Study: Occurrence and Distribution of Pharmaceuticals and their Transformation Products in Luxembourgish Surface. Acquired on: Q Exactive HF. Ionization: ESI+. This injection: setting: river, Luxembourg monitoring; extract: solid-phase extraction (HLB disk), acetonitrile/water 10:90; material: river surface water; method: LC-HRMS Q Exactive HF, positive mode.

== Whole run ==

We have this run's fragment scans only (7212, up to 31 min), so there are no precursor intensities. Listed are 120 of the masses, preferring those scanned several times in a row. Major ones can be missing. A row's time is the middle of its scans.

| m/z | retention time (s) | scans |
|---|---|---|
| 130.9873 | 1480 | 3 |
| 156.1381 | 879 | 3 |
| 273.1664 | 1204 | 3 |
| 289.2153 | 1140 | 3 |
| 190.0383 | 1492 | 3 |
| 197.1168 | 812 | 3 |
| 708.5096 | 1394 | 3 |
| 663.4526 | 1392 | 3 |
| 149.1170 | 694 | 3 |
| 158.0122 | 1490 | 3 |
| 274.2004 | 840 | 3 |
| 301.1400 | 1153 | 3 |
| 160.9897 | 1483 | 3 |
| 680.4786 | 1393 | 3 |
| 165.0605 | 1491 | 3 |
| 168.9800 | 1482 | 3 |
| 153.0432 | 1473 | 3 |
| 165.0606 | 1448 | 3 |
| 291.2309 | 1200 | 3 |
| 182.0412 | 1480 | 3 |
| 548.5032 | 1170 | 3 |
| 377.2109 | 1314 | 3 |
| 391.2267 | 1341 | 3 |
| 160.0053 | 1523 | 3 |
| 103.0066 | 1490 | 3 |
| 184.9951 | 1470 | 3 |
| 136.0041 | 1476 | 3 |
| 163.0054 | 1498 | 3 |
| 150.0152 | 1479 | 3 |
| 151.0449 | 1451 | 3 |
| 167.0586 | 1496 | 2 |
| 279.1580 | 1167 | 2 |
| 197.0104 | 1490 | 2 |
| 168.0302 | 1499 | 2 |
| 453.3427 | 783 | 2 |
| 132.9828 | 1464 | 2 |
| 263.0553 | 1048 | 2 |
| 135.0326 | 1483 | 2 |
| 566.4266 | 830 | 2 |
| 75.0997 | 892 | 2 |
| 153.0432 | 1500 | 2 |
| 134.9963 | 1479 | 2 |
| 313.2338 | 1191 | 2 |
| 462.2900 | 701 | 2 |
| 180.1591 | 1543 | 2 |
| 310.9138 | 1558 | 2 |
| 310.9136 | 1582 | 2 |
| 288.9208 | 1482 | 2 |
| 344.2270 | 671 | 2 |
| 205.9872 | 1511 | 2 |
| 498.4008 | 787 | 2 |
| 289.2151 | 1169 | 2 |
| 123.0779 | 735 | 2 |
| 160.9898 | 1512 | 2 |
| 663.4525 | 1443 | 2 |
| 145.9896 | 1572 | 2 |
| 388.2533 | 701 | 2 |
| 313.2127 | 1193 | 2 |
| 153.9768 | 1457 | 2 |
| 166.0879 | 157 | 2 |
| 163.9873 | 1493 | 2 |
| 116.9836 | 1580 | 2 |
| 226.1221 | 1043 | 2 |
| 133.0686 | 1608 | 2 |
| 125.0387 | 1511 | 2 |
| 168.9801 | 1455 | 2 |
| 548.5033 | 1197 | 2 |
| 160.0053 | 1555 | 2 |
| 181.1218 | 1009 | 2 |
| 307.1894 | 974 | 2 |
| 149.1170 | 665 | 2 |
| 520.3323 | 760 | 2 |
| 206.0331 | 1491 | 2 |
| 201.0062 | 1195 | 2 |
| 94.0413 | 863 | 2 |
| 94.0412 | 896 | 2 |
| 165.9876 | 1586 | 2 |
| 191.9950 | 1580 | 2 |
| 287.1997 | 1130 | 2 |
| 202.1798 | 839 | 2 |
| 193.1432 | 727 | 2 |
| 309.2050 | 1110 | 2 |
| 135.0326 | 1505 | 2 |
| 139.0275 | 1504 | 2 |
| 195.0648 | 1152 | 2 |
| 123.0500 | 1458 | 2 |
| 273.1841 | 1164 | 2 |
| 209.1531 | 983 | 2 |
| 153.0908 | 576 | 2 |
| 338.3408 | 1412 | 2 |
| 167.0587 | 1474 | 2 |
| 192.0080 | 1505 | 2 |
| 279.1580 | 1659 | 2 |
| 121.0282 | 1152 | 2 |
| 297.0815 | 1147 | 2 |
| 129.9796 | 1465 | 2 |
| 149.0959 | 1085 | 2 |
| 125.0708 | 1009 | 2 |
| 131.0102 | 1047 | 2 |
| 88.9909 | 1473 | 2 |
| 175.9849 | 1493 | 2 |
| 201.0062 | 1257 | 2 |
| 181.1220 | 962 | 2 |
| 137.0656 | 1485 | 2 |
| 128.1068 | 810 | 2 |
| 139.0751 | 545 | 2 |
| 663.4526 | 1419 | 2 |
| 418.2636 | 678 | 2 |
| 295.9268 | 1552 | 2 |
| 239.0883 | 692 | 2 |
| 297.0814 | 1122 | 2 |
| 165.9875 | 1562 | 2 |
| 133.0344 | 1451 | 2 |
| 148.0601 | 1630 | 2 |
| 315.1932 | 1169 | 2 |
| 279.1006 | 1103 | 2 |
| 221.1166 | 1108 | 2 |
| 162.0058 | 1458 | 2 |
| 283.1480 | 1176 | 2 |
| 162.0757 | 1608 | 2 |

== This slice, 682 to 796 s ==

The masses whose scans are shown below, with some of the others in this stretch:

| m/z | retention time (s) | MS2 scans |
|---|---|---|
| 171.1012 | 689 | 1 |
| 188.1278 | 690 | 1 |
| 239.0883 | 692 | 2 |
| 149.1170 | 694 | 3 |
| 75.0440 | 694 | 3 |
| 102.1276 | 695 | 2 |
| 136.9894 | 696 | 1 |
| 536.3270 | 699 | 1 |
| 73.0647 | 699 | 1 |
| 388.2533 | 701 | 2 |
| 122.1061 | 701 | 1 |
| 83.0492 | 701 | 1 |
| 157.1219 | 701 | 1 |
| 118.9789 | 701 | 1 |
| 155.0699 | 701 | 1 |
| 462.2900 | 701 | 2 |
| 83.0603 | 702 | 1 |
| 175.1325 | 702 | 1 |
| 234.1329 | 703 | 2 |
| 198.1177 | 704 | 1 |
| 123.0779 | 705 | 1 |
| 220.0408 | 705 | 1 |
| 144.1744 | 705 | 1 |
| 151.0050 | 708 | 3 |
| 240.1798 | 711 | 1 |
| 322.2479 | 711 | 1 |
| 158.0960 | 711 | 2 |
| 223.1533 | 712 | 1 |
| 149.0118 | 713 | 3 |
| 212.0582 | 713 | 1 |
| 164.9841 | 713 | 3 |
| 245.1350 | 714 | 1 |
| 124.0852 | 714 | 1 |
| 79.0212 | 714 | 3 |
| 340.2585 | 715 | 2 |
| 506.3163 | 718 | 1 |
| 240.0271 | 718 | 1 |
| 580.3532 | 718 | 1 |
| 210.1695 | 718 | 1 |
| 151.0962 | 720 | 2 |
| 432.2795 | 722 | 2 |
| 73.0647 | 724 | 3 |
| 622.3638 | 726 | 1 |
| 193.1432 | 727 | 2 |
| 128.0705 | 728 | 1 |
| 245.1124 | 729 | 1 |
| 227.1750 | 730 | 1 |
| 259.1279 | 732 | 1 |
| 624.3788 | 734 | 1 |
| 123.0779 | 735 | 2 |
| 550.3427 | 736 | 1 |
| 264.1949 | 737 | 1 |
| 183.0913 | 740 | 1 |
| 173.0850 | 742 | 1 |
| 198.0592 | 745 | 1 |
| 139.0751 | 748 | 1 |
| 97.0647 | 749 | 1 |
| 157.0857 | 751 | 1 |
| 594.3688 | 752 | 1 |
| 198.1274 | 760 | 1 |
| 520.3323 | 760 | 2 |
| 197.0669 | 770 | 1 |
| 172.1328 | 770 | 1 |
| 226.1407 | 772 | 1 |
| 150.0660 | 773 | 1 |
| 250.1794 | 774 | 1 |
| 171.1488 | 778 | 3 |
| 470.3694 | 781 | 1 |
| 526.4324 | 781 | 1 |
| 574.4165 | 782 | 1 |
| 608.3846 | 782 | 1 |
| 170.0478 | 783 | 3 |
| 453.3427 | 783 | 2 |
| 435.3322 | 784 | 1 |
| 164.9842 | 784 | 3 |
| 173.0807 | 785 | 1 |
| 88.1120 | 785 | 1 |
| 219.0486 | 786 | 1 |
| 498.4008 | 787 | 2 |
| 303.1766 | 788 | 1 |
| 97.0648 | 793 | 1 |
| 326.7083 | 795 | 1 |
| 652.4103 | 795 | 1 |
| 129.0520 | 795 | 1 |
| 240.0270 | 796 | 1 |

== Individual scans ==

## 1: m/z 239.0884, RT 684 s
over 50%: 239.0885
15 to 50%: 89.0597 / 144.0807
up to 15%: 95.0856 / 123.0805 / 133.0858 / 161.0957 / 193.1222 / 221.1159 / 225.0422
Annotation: Best ion formula, uncertain: C10H16NaO5+. This scan alone may not settle the call.

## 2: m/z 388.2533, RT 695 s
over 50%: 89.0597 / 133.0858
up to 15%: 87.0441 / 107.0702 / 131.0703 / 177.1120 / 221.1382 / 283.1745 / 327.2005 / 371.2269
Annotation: Likely Octaethylene glycol, OCCOCCOCCOCCOCCOCCOCCOCCO (C16H34O9, [M+NH4]+). Confidence 0.88. Class: Organooxygen compounds.
Peak formulas, by exact mass: 89.0597 C4H9O2+ | 133.0858 C6H13O3+ | 177.1120 C8H17O4+
Chance of each structure for C16H34O9 [M+NH4]+: Octaethylene glycol, OCCOCCOCCOCCOCCOCCOCCOCCO (0.88) | other (0.12)

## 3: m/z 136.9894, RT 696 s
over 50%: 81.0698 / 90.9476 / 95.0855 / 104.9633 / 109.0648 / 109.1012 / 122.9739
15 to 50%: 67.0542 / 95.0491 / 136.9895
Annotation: Precursor loses CH4O to 104.9633, C2H6O to 90.9476.

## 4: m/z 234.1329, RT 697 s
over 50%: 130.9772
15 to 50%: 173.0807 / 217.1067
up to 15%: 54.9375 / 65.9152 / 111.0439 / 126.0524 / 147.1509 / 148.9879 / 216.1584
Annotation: Best ion formula, uncertain: C10H20NO5+. This ion alone may not settle the call.

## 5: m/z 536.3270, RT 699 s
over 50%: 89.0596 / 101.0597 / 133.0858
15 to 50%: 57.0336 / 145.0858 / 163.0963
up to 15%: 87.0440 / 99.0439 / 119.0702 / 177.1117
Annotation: Ion C22H50NO13+, likely [M+NH4]+ of C22H46O13; structure open. Confidence 0.87.
Peak formulas, by exact mass: 57.0336 C3H5O+ | 87.0440 C4H7O2+ | 89.0596 C4H9O2+ | 99.0439 C5H7O2+ | 101.0597 C5H9O2+ | 119.0702 C5H11O3+ | 133.0858 C6H13O3+ | 145.0858 C7H13O3+ | 163.0963 C7H15O4+ | 177.1117 C8H17O4+
Chance of each structure for C22H46O13 [M+NH4]+: OCCOCCOCCOCCOCC(O)COCC(O)COCCOCCOCCOCCO (in silico) (0.09) | OCCOCCOCCOCC(O)COCCOCCOCC(O)COCCOCCOCCO (in silico) (0.05) | OCCOCC(COCCO)(COCCO)COCC(COCCO)(COCCO)COCCO (0.03) | other (0.83)

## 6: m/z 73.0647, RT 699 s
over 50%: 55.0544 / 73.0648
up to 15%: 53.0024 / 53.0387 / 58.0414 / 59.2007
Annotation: Ion C4H9O+, likely [M+H]+ of C4H8O; structure open. Confidence 0.95. Class: Organooxygen compounds.
Peak formulas, by exact mass: 55.0544 C4H7+ (H2O lost) | 73.0648 C4H9O+ precursor
Chance of each structure for C4H8O [M+H]+: Butanone, CCC(C)=O (0.47) | 2-methylpropanal, CC(C)C=O (0.11) | other (0.42)

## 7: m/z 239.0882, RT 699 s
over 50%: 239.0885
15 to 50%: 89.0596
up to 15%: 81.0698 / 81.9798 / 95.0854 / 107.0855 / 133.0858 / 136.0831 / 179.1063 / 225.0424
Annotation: Ion C10H16NaO5+, likely [M+Na]+ of C10H16O5; structure open. This scan alone may not settle the call. Confidence 0.85.
Peak formulas, by exact mass: 81.0698 C6H9+ (C4H7NaO5 lost) | 89.0596 C4H9O2+ (C6H7NaO3 lost) | 95.0854 C7H11+ (C3H5NaO5 lost) | 107.0855 C8H11+ (C2H5NaO5 lost) | 133.0858 C6H13O3+ (C4H3NaO2 lost) | 239.0885 C10H16NaO5+ precursor

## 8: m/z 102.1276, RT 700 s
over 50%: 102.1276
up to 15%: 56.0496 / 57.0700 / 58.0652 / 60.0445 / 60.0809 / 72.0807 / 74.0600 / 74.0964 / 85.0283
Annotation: Ion C6H16N+, likely [M+H]+ of C6H15N; structure open. Confidence 0.90. Class: Organonitrogen compounds.
Peak formulas, by exact mass: 57.0700 C4H9+ (C2H7N lost) | 58.0652 C3H8N+ (C3H8 lost) | 60.0809 C3H10N+ (C3H6 lost) | 72.0807 C4H10N+ (C2H6 lost) | 74.0964 C4H12N+ (C2H4 lost) | 102.1276 C6H16N+ precursor
Chance of each structure for C6H15N [M+H]+: Triethylamine, CCN(CC)CC (0.56) | other (0.44)

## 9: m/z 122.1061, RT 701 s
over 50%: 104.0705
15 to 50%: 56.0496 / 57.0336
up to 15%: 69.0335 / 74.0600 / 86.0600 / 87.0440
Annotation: No confident match or formula.

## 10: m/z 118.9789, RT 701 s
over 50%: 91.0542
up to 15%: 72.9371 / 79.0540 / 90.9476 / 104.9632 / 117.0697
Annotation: Unassigned.

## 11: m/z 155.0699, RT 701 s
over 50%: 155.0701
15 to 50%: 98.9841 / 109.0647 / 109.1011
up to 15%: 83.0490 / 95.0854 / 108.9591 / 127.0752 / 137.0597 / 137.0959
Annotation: Best ion formula, uncertain: C8H11O3+. Possibly formed in the source. Confidence 0.87.
Peak formulas, by exact mass: 83.0490 C5H7O+ (C3H4O2 lost) | 109.0647 C7H9O+ (CH2O2 lost) | 127.0752 C7H11O2+ (CO lost) | 137.0597 C8H9O2+ (H2O lost) | 155.0701 C8H11O3+ precursor

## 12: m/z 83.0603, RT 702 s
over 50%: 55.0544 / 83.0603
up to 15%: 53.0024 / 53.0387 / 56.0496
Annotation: Composition C4H7N2+; not identified further.

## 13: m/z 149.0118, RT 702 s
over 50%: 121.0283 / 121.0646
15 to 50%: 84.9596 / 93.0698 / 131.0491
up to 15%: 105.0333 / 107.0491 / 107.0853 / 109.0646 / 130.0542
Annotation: Not annotated.

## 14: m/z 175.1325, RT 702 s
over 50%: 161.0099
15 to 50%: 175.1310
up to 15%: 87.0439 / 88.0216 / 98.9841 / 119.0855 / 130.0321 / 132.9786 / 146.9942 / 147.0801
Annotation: Best ion formula, uncertain: C9H19O3+. This ion alone may not settle the call.

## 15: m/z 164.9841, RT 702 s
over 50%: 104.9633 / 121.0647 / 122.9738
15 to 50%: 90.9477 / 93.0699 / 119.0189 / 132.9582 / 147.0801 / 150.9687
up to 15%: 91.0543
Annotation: Reads as iron adduct ion (FeC3H9O4+). Confidence 0.97.

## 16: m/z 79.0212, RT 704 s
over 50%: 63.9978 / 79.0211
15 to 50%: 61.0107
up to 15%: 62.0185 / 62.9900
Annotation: Best structure, with high confidence: Dimethyl sulfoxide, C[S+](C)[O-] (C2H6OS, [M+H]+). Confidence 0.90.
Peak formulas, by exact mass: 61.0107 C2H5S+ (H2O lost) | 79.0211 C2H7OS+ precursor
Chance of each structure for C2H6OS [M+H]+: Dimethyl sulfoxide, C[S+](C)[O-] (0.90) | other (0.10)

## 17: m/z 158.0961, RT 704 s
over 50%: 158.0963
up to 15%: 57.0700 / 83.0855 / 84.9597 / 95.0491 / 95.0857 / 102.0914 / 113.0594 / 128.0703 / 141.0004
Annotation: Best ion formula, uncertain: C11H12N+. This scan alone may not settle the call.

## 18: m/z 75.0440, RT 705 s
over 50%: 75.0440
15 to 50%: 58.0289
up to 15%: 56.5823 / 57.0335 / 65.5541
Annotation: Ion C3H7O2+, likely [M+H]+ of C3H6O2; structure open.

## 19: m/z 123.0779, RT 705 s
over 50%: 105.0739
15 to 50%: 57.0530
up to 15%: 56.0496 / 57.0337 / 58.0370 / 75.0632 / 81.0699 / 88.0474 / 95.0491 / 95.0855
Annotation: Small ions: 81.0699 C6H9+, 56.0496 C3H6N+.

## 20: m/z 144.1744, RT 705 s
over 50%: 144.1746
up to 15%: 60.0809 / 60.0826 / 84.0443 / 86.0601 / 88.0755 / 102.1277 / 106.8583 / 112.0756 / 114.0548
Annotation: Ion C9H22N+, likely [M+H]+ of C9H21N; structure open.

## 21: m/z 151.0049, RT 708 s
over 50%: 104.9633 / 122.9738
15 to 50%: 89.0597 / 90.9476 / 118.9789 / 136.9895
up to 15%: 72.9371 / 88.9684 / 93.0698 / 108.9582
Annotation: Likely inorganic or metal-containing ion. Confidence 0.80.

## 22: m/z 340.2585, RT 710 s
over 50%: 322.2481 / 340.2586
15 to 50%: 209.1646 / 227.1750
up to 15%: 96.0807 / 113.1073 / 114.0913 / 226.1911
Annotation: Likely O=C1CCCCCNC(=O)CCCCCNC(=O)CCCCCN1 (C18H33N3O3, [M+H]+). Confidence 0.75. Class: Lactams.
Peak formulas, by exact mass: 96.0807 C6H10N+ | 114.0913 C6H12NO+ | 209.1646 C12H21N2O+ (C6H13NO2 lost) | 227.1750 C12H23N2O2+ (C6H11NO lost) | 322.2481 C18H32N3O2+ (H2O lost) | 340.2586 C18H34N3O3+ precursor
Chance of each structure for C18H33N3O3 [M+H]+: O=C1CCCCCNC(=O)CCCCCNC(=O)CCCCCN1 (0.75) | other (0.25)

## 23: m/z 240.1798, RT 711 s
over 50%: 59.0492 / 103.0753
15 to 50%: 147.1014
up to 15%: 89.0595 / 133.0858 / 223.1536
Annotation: Best structure, with high confidence: Tetraglyme, COCCOCCOCCOCCOC (C10H22O5, [M+NH4]+). Confidence 0.99. Class: Organooxygen compounds.
Peak formulas, by exact mass: 59.0492 C3H7O+ | 103.0753 C5H11O2+ | 147.1014 C7H15O3+ | 223.1536 C10H23O5+ (NH3 lost)
Chance of each structure for C10H22O5 [M+NH4]+: Tetraglyme, COCCOCCOCCOCCOC (0.99) | other (0.01)

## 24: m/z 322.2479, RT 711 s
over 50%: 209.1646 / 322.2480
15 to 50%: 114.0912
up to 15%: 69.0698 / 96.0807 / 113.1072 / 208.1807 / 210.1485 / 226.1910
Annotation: Comes out with scan 22, and together they fit one molecule, C18H33N3O3, as [M+H]+ there and [M+H-H2O]+ here. The ion is then C18H32N3O2+.
Peak formulas, by exact mass: 96.0807 C6H10N+ | 113.1072 C6H13N2+ | 114.0912 C6H12NO+ | 209.1646 C12H21N2O+ (C6H11NO lost) | 226.1910 C12H24N3O+ (C6H8O lost) | 322.2480 C18H32N3O2+ precursor

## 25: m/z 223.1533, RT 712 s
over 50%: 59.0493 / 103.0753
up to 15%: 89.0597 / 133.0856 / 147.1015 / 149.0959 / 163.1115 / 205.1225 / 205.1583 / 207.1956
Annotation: Elutes with scan 23, and together they fit one molecule, C10H22O5, as [M+NH4]+ there and [M+H]+ here. [M+H]+ of C10H22O5; best candidate, uncertain: Tetraglyme, COCCOCCOCCOCCOC. Confidence 0.64. Class: Organooxygen compounds.
Peak formulas, by exact mass: 59.0493 C3H7O+ (C7H16O4 lost) | 89.0597 C4H9O2+ (C6H14O3 lost) | 103.0753 C5H11O2+ (C5H12O3 lost)
Chance of each structure for C10H22O5 [M+H]+: Tetraglyme, COCCOCCOCCOCCOC (0.64) | other (0.36)

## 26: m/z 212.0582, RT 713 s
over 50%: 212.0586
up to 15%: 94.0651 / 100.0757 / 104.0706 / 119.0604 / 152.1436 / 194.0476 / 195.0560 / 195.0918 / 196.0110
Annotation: Precursor loses H2O to 194.0476. Small ions: 119.0604 C7H7N2+, 104.0706 C4H10NO2+, 94.0651 C6H8N+. Formula candidates: C9H11ClN3O+, score 0.49; C8H11N3O2P+, score 0.10.

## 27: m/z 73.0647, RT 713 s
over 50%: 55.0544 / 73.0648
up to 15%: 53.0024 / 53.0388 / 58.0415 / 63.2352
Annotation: Ion C4H9O+, likely [M+H]+ of C4H8O; structure open. Confidence 0.95. Class: Organooxygen compounds.
Peak formulas, by exact mass: 55.0544 C4H7+ (H2O lost) | 73.0648 C4H9O+ precursor
Chance of each structure for C4H8O [M+H]+: Butanone, CCC(C)=O (0.47) | 2-methylpropanal, CC(C)C=O (0.11) | other (0.42)

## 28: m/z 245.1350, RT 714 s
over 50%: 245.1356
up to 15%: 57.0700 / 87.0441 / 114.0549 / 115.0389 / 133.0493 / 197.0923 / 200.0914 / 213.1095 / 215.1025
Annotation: Comes out with scan 23, and together they fit one molecule, C10H22O5, as [M+NH4]+ there and [M+Na]+ here. That would make the ion C10H22NaO5+.

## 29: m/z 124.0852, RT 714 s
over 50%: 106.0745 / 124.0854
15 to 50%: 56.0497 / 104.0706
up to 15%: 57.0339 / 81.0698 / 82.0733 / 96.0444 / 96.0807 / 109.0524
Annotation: Precursor loses H2O to 106.0745. Small ions: 96.0807 C6H10N+, 81.0698 C6H9+, 56.0497 C3H6N+.

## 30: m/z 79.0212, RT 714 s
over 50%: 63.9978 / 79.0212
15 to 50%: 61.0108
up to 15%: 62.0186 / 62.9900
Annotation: Best structure, with high confidence: Dimethyl sulfoxide, C[S+](C)[O-] (C2H6OS, [M+H]+). Confidence 0.90.
Peak formulas, by exact mass: 61.0108 C2H5S+ (H2O lost) | 79.0212 C2H7OS+ precursor
Chance of each structure for C2H6OS [M+H]+: Dimethyl sulfoxide, C[S+](C)[O-] (0.90) | other (0.10)

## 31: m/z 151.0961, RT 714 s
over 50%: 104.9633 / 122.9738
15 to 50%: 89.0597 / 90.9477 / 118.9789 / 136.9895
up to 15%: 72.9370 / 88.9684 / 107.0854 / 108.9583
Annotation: Ion C6H15O4+, likely [M+H]+ of C6H14O4; structure open. Some main peaks are unassigned, so the spectrum may be mixed.

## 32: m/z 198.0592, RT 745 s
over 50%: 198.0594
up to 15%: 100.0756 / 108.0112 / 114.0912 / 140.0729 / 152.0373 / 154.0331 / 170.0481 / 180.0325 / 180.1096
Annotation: Best ion formula, uncertain: C6H13FNO3S+. Confidence 0.86.
Peak formulas, by exact mass: 100.0756 C5H10NO+ (CH3FO2S lost) | 108.0112 C2H6NO2S+ (C4H7FO lost) | 114.0912 C6H12NO+ (HFO2S lost) | 152.0373 C4H10NO3S+ (C2H3F lost) | 154.0331 C4H9FNO2S+ (C2H4O lost) | 198.0594 C6H13FNO3S+ precursor

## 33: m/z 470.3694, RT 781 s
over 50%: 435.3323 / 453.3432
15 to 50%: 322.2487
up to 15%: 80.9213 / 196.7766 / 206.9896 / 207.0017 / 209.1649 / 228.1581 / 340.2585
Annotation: [M+NH4]+ of C24H44N4O4; best candidate, uncertain: O=C1CCCCCNC(=O)CCCCCNC(=O)CCCCCNC(=O)CCCCCN1. Confidence 0.60.
Peak formulas, by exact mass: 209.1649 C12H21N2O+ | 322.2487 C18H32N3O2+ (C6H16N2O2 lost) | 340.2585 C18H34N3O3+ (C6H14N2O lost) | 435.3323 C24H43N4O3+ (H2O + NH3 lost) | 453.3432 C24H45N4O4+ (NH3 lost)
Chance of each structure for C24H44N4O4 [M+NH4]+: O=C1CCCCCNC(=O)CCCCCNC(=O)CCCCCNC(=O)CCCCCN1 (0.60) | other (0.40)

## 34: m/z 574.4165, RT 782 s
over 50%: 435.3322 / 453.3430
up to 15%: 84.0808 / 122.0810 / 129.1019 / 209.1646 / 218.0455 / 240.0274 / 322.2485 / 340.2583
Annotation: No confident match or formula.

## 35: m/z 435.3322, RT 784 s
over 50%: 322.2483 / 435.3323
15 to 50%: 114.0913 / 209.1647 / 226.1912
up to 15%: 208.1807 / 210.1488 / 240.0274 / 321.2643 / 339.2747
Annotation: Appears at about the same time as scan 33, and together they fit one molecule, C24H44N4O4, as [M+NH4]+ there and [M+H-H2O]+ here. So this ion is probably C24H43N4O3+.
Peak formulas, by exact mass: 114.0913 C6H12NO+ | 208.1807 C12H22N3+ | 209.1647 C12H21N2O+ | 210.1488 C12H20NO2+ | 226.1912 C12H24N3O+ | 321.2643 C18H33N4O+ (C6H10O2 lost) | 322.2483 C18H32N3O2+ (C6H11NO lost) | 339.2747 C18H35N4O2+ (C6H8O lost) | 435.3323 C24H43N4O3+ precursor

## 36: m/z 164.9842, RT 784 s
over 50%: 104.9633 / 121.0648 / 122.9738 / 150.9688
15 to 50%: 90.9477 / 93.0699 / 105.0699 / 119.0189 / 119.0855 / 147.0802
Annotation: Reads as iron adduct ion (FeC3H9O4+). Confidence 0.97.

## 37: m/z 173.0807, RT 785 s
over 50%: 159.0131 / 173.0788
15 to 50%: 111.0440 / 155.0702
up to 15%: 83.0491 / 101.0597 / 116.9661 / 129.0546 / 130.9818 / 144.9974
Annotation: Composition C8H13O4+; not identified further. Possibly formed in the source.

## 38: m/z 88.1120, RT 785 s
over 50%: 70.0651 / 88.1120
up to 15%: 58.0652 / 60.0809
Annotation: Ion C5H14N+, likely [M+H]+ of C5H13N; structure open.

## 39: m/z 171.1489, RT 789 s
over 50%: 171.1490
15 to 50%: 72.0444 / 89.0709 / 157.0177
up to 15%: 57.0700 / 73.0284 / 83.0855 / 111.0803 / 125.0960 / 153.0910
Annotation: [M+H]+ of C9H18N2O; a weak lead is 3-Cyclohexyl-1,1-dimethylurea, CN(C)C(=O)NC1CCCCC1 or something close to it. Confidence 0.57.
Peak formulas, by exact mass: 57.0700 C4H9+ (C5H10N2O lost) | 72.0444 C3H6NO+ (C6H13N lost) | 83.0855 C6H11+ (C3H8N2O lost) | 89.0709 C3H9N2O+ (C6H10 lost) | 111.0803 C7H11O+ (C2H8N2 lost) | 125.0960 C8H13O+ (CH6N2 lost) | 171.1490 C9H19N2O+ precursor
Chance of each structure for C9H18N2O [M+H]+: 3-Cyclohexyl-1,1-dimethylurea, CN(C)C(=O)NC1CCCCC1 (0.29) | other (0.71)

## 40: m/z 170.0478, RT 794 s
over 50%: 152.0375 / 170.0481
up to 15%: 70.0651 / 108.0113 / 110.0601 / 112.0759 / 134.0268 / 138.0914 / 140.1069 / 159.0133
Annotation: [M+H]+ of C4H11NO4S; best candidate, uncertain: 2-(2-hydroxyethylamino)ethanesulfonic acid, O=S(=O)(O)CCNCCO. Confidence 0.70. Class: Organic sulfonic acids and derivatives. This scan alone may not settle the call.
Peak formulas, by exact mass: 70.0651 C4H8N+ | 108.0113 C2H6NO2S+ (C2H6O2 lost) | 134.0268 C4H8NO2S+ (2 H2O lost) | 152.0375 C4H10NO3S+ (H2O lost) | 170.0481 C4H12NO4S+ precursor
Chance of each structure for C4H11NO4S [M+H]+: 2-(2-hydroxyethylamino)ethanesulfonic acid, O=S(=O)(O)CCNCCO (0.70) | other (0.30)

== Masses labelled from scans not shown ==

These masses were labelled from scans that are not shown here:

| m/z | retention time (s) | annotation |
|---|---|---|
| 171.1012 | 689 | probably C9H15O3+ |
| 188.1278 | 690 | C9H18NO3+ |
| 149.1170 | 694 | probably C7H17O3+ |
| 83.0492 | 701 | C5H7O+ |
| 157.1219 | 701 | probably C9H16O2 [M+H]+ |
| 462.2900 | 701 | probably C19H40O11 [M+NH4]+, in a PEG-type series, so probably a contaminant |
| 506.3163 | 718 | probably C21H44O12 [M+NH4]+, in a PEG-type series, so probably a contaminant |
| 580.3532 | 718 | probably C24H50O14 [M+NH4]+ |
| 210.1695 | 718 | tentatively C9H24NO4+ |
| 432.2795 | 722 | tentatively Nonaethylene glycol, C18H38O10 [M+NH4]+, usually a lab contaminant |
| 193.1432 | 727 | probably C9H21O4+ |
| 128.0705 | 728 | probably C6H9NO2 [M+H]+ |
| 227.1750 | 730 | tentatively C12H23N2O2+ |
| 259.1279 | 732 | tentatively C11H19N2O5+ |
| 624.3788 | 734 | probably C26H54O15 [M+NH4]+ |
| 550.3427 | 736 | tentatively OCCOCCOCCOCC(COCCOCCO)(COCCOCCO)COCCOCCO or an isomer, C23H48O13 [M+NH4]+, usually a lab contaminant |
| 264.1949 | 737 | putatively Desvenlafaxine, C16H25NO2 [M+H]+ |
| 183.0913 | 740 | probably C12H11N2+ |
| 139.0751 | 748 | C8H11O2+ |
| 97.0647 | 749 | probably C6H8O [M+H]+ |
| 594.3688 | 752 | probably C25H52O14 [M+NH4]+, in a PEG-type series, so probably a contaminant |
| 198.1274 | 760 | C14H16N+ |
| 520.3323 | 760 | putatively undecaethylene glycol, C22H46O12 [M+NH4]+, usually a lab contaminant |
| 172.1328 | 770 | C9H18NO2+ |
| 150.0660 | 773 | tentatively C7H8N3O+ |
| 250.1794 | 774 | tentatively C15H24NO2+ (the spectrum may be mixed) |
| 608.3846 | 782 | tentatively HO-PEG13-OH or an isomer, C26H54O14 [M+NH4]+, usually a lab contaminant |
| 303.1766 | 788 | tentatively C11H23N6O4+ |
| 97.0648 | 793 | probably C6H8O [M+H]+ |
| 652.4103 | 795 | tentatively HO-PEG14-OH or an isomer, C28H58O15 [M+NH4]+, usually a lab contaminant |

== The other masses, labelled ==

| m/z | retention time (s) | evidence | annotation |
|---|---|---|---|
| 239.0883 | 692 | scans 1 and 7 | probably C10H16O5 [M+Na]+ |
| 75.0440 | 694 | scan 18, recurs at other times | probably C3H6O2 [M+H]+ (perhaps background, or a peak's tail) |
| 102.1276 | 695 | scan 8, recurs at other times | probably C6H15N [M+H]+ (perhaps background, or a peak's tail) |
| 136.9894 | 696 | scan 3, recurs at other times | unassigned (perhaps background, or a peak's tail) |
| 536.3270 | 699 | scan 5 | probably C22H46O13 [M+NH4]+ |
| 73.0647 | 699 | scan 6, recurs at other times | probably C4H8O [M+H]+ (perhaps background, or a peak's tail) |
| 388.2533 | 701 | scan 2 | likely Octaethylene glycol, C16H34O9 [M+NH4]+, usually a lab contaminant |
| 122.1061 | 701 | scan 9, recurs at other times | unassigned (perhaps background, or a peak's tail) |
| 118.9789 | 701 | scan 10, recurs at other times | unassigned (perhaps background, or a peak's tail) |
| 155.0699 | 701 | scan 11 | tentatively C8H11O3+ |
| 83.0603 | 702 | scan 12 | probably C4H7N2+ |
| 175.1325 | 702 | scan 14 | tentatively C9H19O3+ |
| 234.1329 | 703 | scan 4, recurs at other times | tentatively C10H20NO5+ (perhaps background, or a peak's tail) |
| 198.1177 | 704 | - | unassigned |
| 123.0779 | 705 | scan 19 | unassigned |
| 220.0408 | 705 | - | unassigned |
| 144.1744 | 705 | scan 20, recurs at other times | probably C9H21N [M+H]+ (perhaps background, or a peak's tail) |
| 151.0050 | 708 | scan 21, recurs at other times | probably an inorganic or metal-containing ion (perhaps background, or a peak's tail) |
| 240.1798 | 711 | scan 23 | Tetraglyme, C10H22O5 [M+NH4]+, usually a lab contaminant |
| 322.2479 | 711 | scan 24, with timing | probably [M+H-H2O]+ of the molecule that gives 340.2585 (likely O=C1CCCCCNC(=O)CCCCCNC(=O)CCCCCN1), usually a lab contaminant |
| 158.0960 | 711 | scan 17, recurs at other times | tentatively C11H12N+ (perhaps background, or a peak's tail) |
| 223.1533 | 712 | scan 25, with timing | probably [M+H]+ of the molecule that gives 240.1798 (Tetraglyme), usually a lab contaminant |
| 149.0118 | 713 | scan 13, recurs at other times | unassigned (perhaps background, or a peak's tail) |
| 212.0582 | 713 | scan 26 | unassigned |
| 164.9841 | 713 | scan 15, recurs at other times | probably an iron adduct ion (perhaps background, or a peak's tail) |
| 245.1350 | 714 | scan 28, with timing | probably [M+Na]+ of the molecule that gives 240.1798 (Tetraglyme), usually a lab contaminant |
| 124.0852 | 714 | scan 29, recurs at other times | unassigned (perhaps background, or a peak's tail) |
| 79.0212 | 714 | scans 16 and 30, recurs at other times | Dimethyl sulfoxide, C2H6OS [M+H]+, usually a lab contaminant (perhaps background, or a peak's tail) |
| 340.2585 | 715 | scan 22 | likely O=C1CCCCCNC(=O)CCCCCNC(=O)CCCCCN1, C18H33N3O3 [M+H]+, usually a lab contaminant |
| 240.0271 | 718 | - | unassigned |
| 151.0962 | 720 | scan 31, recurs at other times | probably C6H14O4 [M+H]+ (the spectrum may be mixed) (perhaps background, or a peak's tail) |
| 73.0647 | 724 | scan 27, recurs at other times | probably C4H8O [M+H]+ (perhaps background, or a peak's tail) |
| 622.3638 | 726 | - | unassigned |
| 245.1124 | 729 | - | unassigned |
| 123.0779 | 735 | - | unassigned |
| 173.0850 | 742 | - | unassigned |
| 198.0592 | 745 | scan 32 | tentatively C6H13FNO3S+ |
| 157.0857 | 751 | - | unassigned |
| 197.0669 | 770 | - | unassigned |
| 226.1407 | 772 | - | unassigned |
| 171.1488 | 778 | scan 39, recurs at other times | tentatively 3-Cyclohexyl-1,1-dimethylurea or an isomer, C9H18N2O [M+H]+ (perhaps background, or a peak's tail) |
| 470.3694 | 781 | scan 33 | tentatively O=C1CCCCCNC(=O)CCCCCNC(=O)CCCCCNC(=O)CCCCCN1, C24H44N4O4 [M+NH4]+, usually a lab contaminant |
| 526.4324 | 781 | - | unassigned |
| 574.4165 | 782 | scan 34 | unassigned |
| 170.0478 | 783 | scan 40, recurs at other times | tentatively 2-(2-hydroxyethylamino)ethanesulfonic acid, C4H11NO4S [M+H]+ (perhaps background, or a peak's tail) |
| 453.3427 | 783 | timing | probably [M+H]+ of the molecule that gives 470.3694 (tentatively O=C1CCCCCNC(=O)CCCCCNC(=O)CCCCCNC(=O)CCCCCN1), usually a lab contaminant |
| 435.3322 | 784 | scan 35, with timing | probably [M+H-H2O]+ of the molecule that gives 470.3694 (tentatively O=C1CCCCCNC(=O)CCCCCNC(=O)CCCCCNC(=O)CCCCCN1), usually a lab contaminant |
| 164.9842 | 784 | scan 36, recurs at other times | probably an iron adduct ion (perhaps background, or a peak's tail) |
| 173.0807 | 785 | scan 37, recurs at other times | probably C8H13O4+ (perhaps background, or a peak's tail) |
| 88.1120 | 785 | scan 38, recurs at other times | probably C5H13N [M+H]+ (perhaps background, or a peak's tail) |
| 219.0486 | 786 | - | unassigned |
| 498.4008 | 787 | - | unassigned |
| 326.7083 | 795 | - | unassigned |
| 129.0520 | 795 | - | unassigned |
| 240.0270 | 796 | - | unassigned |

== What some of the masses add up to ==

- At 711 s, 3 masses probably come from one molecule, Tetraglyme (C10H22O5), usually a lab contaminant: 240.1798 [M+NH4]+, 223.1533 [M+H]+ and 245.1350 [M+Na]+.
- At 715 s, 2 masses probably come from one molecule, likely O=C1CCCCCNC(=O)CCCCCNC(=O)CCCCCN1 (C18H33N3O3), usually a lab contaminant: 340.2585 [M+H]+ and 322.2479 [M+H-H2O]+.
- At 781 s, 3 masses probably come from one molecule, tentatively O=C1CCCCCNC(=O)CCCCCNC(=O)CCCCCNC(=O)CCCCCN1 (C24H44N4O4), usually a lab contaminant: 470.3694 [M+NH4]+, 453.3427 [M+H]+ and 435.3322 [M+H-H2O]+.